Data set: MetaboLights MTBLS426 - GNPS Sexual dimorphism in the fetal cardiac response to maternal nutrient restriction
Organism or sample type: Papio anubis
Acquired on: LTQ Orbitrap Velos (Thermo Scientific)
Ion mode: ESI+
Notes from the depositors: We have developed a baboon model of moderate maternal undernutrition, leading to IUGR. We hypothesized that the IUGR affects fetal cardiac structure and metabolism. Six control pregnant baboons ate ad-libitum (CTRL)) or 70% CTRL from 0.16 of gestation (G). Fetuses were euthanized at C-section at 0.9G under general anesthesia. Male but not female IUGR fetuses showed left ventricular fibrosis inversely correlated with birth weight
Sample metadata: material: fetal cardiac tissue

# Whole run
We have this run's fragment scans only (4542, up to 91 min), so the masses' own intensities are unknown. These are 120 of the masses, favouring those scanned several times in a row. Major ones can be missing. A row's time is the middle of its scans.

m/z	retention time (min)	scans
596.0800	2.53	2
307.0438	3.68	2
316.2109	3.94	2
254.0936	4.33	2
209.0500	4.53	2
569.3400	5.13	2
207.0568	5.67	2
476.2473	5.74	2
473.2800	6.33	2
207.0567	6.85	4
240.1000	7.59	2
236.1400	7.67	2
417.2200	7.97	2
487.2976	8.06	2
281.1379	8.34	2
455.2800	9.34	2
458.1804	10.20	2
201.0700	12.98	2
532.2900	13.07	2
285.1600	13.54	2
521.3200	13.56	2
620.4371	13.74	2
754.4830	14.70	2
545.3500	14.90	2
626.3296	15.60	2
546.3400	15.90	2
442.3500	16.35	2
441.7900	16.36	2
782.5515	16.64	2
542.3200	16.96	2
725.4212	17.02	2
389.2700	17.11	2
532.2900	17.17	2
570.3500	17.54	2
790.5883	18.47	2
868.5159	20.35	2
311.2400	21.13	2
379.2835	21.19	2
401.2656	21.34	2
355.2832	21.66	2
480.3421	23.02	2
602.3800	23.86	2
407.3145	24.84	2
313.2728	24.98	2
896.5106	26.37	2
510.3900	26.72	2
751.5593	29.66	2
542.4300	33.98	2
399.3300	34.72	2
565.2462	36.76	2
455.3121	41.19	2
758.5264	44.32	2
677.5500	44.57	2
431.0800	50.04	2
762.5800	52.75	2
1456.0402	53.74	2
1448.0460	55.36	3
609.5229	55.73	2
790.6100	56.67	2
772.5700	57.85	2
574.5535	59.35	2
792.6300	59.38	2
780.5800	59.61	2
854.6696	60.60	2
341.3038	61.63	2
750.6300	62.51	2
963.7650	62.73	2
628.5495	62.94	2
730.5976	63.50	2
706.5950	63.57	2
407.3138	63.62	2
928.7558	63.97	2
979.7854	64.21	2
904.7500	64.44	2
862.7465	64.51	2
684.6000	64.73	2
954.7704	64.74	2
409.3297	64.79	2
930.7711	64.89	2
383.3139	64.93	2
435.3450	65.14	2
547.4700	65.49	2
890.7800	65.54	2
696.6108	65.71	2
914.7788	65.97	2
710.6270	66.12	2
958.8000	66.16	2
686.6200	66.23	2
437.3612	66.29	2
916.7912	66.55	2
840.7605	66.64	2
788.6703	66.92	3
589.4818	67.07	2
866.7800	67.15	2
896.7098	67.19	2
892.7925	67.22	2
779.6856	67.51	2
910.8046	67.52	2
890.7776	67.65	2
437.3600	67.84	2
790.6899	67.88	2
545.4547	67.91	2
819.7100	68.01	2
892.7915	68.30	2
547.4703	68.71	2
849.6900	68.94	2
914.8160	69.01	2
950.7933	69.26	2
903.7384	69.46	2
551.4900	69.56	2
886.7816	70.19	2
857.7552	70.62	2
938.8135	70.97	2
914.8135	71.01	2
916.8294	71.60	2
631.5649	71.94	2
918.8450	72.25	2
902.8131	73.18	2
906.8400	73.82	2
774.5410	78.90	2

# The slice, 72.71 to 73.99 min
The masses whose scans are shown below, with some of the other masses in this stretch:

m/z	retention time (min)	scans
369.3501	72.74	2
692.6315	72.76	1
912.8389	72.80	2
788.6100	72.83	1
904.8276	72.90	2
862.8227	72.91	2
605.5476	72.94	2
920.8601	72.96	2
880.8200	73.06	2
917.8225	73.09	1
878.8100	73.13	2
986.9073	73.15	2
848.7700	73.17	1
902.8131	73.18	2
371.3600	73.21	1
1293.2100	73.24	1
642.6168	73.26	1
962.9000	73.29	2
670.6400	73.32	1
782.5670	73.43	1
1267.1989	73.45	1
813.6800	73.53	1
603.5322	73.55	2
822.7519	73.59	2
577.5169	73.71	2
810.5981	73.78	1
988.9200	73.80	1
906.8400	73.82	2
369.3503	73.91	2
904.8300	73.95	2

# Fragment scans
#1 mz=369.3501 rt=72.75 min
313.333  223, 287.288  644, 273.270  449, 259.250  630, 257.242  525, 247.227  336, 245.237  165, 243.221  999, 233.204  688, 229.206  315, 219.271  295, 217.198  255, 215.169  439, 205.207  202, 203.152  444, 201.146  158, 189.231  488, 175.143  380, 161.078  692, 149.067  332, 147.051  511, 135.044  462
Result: The ion is C27H45+. This scan alone may not settle the call. Some main peaks are unassigned, so the spectrum may be mixed.

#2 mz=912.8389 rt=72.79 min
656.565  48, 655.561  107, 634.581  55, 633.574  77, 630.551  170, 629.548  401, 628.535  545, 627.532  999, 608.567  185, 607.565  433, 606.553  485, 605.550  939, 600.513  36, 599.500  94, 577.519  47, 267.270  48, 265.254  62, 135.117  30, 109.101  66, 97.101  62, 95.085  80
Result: Tentative composition C59H110NO5+. This scan alone may not settle the call. Estimated probability 0.74.
Annotated peaks:
95.085 C7H11+
97.101 C7H13+
109.101 C8H13+
265.254 C18H33O+
577.519 C37H69O4+
599.500 C39H67O4+
605.550 C39H73O4+
607.565 C39H75O4+
627.532 C41H71O4+
629.548 C41H73O4+

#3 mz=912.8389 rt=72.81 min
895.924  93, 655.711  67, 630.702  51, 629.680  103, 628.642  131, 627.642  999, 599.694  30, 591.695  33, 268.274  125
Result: Ion C59H110NO5+, likely [M+NH4]+ of C59H106O5; structure open. This scan alone may not settle the call. Estimated probability 0.71.
Annotated peaks:
627.642 C44H83O+
655.711 C47H91+

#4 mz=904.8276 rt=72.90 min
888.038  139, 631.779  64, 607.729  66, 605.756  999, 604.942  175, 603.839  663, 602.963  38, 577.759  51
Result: The ion is C57H110NO6+. This scan alone may not settle the call.

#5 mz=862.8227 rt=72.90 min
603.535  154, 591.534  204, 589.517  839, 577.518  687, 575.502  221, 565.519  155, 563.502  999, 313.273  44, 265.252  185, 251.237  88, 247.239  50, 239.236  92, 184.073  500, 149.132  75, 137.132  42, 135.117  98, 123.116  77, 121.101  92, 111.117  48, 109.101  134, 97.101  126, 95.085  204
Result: Small ions: 149.132 C11H17+, 135.117 C10H15+, 123.116 C9H15+, 121.101 C9H13+, 109.101 C8H13+, 97.101 C7H13+, 95.085 C7H11+.

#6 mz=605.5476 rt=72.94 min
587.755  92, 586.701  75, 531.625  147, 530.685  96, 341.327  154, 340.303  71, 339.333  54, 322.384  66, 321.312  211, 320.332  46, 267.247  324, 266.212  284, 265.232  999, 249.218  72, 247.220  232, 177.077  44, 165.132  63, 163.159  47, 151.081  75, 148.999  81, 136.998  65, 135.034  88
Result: The ion is C39H73O4+. This scan alone may not settle the call. Some main peaks are unassigned, so the spectrum may be mixed.

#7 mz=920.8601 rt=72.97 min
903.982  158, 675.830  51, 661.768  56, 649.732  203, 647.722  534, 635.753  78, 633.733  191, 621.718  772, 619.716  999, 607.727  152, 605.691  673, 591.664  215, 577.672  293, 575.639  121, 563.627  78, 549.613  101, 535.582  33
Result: Tentative composition C58H114NO6+.

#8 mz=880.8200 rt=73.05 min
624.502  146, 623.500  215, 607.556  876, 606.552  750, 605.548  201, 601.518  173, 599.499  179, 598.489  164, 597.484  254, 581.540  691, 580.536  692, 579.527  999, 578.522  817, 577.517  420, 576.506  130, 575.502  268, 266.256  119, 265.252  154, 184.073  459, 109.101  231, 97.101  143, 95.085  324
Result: Small ions: 109.101 C8H13+, 97.101 C7H13+, 95.085 C7H11+.

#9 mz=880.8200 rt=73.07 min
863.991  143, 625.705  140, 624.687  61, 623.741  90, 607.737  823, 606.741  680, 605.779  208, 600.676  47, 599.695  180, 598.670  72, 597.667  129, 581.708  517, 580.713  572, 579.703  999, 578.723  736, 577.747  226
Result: The ion is C55H108NO6+. What was isolated is the M+2 isotope of that ion.

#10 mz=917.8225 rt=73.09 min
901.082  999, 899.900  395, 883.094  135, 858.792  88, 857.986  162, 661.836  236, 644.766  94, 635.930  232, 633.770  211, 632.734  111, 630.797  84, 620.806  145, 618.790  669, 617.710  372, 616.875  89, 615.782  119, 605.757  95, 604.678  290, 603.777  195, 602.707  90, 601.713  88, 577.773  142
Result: Tentative composition C57H109N2O6+. This ion alone may not settle the call.

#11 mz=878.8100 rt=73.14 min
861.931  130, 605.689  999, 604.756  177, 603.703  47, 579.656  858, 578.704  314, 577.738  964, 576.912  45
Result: The ion is C55H108NO6+. This scan alone may not settle the call.

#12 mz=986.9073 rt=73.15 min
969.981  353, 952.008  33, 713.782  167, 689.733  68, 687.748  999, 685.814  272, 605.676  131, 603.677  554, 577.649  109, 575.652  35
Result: Tentative composition C63H120NO6+. This scan alone may not settle the call.

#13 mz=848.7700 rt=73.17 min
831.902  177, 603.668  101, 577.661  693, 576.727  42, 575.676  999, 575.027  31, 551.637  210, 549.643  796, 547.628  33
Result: Tentative composition C53H102NO6+.

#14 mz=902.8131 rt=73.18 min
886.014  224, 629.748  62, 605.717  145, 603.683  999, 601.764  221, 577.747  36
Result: Tentative composition C57H108NO6+.

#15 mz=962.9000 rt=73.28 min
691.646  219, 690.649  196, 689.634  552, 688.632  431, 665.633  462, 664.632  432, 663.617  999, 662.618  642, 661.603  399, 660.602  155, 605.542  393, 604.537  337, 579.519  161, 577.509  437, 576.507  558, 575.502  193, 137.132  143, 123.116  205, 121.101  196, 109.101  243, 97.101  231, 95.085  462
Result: Tentative composition C61H118NO6+. What was isolated is the M+2 isotope of that ion. Estimated probability 0.66.

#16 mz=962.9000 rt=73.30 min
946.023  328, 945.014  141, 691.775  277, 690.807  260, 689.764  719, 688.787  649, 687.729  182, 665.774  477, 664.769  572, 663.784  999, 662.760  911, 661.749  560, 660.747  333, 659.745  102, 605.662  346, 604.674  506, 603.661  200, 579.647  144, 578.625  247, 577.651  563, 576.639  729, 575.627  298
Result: The ion is C61H118NO6+. What was isolated is the M+2 isotope of that ion.

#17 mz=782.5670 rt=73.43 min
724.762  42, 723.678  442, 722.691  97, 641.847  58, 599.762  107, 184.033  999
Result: Tentative composition C44H81NO8P+. This scan alone may not settle the call.

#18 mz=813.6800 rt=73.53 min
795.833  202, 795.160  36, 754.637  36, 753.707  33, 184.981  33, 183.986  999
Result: Tentative composition C47H94N2O6P+. This scan alone may not settle the call.

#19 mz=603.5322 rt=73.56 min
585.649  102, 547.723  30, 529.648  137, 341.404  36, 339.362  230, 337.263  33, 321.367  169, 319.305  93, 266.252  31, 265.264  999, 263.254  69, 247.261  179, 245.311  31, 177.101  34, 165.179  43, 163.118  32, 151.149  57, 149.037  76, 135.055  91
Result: Tentative composition C39H71O4+. Some main peaks are unassigned, so the spectrum may be mixed.

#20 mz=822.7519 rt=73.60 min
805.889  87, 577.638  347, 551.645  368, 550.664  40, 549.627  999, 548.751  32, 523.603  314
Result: Tentative composition C51H100NO6+.

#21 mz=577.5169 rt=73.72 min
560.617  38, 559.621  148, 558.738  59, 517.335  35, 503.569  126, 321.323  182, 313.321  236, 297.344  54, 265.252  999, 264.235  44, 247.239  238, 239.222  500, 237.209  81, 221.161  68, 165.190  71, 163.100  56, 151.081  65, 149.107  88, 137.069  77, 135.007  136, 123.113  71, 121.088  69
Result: Tentative composition C37H69O4+.

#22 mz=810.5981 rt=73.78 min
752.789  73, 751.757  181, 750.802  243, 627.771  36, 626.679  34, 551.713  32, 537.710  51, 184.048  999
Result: Tentative composition C46H85NO8P+.

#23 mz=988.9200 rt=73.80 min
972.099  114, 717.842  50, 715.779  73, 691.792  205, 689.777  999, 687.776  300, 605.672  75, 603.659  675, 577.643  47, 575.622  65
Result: Tentative composition C63H122NO6+. This scan alone may not settle the call. Estimated probability 0.69.
Annotated peaks:
687.776 C49H99+

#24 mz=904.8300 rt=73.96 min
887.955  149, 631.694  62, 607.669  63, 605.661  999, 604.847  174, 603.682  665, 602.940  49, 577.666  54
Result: Ion C57H110NO6+, likely [M+NH4]+ of C57H106O6; structure open. This scan alone may not settle the call. Estimated probability 0.93.
Annotated peaks:
577.666 C41H85+
603.682 C43H87+
605.661 C42H85O+

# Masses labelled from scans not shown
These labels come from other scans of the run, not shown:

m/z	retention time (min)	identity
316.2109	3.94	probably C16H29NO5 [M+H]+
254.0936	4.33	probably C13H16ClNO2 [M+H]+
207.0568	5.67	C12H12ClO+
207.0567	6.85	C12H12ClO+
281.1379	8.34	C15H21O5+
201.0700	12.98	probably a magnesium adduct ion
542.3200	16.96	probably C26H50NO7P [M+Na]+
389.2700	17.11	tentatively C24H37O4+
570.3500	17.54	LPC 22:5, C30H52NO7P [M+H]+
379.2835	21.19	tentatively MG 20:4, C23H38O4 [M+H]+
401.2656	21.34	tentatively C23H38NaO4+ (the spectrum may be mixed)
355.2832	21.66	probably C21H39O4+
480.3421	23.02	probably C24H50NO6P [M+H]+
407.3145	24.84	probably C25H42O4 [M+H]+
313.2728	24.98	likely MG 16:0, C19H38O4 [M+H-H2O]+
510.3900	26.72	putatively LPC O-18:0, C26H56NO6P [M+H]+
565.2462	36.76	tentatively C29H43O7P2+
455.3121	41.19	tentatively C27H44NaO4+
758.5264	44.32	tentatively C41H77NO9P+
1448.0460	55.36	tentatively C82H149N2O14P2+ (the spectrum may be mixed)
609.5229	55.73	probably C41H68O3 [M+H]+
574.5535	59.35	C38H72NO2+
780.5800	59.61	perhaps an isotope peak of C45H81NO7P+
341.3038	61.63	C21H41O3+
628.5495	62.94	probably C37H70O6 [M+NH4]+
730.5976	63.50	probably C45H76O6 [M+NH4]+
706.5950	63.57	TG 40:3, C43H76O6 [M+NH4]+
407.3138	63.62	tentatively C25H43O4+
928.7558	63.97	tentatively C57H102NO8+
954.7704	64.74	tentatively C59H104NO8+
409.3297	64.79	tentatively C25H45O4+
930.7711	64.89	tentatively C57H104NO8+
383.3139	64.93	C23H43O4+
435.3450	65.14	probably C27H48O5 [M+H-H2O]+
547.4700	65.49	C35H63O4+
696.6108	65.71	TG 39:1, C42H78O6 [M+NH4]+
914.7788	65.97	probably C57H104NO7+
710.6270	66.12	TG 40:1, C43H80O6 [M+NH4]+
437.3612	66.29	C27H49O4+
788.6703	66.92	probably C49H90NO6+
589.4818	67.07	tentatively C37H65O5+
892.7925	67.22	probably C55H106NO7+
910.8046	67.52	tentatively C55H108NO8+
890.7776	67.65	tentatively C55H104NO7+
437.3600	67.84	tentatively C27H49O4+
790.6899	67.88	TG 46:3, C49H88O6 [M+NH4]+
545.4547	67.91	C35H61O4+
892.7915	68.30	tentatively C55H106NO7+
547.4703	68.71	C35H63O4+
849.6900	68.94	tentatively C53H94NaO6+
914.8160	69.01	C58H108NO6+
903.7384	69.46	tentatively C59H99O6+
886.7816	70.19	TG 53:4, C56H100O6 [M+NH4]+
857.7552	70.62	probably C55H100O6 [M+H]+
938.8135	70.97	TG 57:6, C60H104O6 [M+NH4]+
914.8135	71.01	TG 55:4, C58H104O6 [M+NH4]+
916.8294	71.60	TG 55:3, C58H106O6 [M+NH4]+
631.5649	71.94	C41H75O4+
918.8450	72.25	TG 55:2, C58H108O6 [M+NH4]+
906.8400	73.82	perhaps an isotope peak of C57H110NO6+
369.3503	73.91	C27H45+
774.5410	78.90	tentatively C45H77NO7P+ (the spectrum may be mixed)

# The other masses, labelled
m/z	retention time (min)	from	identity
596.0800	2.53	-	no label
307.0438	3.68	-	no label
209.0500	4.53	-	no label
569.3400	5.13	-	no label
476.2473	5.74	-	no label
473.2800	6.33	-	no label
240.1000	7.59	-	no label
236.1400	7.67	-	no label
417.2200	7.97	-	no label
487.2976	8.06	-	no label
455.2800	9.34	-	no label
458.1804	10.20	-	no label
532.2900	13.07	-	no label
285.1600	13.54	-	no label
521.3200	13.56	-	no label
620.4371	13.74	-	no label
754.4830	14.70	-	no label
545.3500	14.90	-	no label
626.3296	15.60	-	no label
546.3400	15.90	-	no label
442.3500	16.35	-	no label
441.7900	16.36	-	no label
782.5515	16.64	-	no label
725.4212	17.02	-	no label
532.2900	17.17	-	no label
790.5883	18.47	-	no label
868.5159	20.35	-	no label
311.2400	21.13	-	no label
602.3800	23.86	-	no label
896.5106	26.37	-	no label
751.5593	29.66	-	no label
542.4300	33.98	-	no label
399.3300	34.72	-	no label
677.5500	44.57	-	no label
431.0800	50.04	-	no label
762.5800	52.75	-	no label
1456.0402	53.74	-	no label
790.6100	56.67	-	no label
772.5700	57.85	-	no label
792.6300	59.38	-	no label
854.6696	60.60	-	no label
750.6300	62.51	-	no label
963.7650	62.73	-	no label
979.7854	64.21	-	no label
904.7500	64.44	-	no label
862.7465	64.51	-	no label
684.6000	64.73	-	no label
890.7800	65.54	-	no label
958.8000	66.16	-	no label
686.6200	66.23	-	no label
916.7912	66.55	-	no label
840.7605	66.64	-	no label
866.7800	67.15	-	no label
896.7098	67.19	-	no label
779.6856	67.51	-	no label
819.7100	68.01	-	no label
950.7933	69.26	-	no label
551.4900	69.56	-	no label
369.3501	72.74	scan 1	probably C27H45+ (the spectrum may be mixed)
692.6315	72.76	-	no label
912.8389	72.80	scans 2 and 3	probably C59H106O5 [M+NH4]+
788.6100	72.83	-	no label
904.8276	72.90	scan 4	probably C57H110NO6+
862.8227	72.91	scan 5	no label
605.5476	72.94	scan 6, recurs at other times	probably C39H73O4+ (the spectrum may be mixed) (perhaps background, or a peak's tail)
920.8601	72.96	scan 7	tentatively C58H114NO6+
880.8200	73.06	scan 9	perhaps an isotope peak of C55H108NO6+
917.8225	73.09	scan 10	tentatively C57H109N2O6+
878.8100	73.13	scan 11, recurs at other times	probably C55H108NO6+ (perhaps background, or a peak's tail)
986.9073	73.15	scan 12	tentatively C63H120NO6+
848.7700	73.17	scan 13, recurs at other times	tentatively C53H102NO6+ (perhaps background, or a peak's tail)
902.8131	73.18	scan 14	tentatively C57H108NO6+
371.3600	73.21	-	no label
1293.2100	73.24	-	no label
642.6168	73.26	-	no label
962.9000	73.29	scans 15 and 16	perhaps an isotope peak of C61H118NO6+
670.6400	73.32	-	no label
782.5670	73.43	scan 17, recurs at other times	tentatively C44H81NO8P+ (perhaps background, or a peak's tail)
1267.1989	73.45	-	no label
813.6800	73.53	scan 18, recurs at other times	tentatively C47H94N2O6P+ (perhaps background, or a peak's tail)
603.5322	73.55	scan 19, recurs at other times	tentatively C39H71O4+ (the spectrum may be mixed) (perhaps background, or a peak's tail)
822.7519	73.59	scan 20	tentatively C51H100NO6+
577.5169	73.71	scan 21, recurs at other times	tentatively C37H69O4+ (perhaps background, or a peak's tail)
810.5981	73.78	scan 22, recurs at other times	tentatively C46H85NO8P+ (perhaps background, or a peak's tail)
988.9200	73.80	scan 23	tentatively C63H122NO6+
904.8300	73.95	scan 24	probably C57H106O6 [M+NH4]+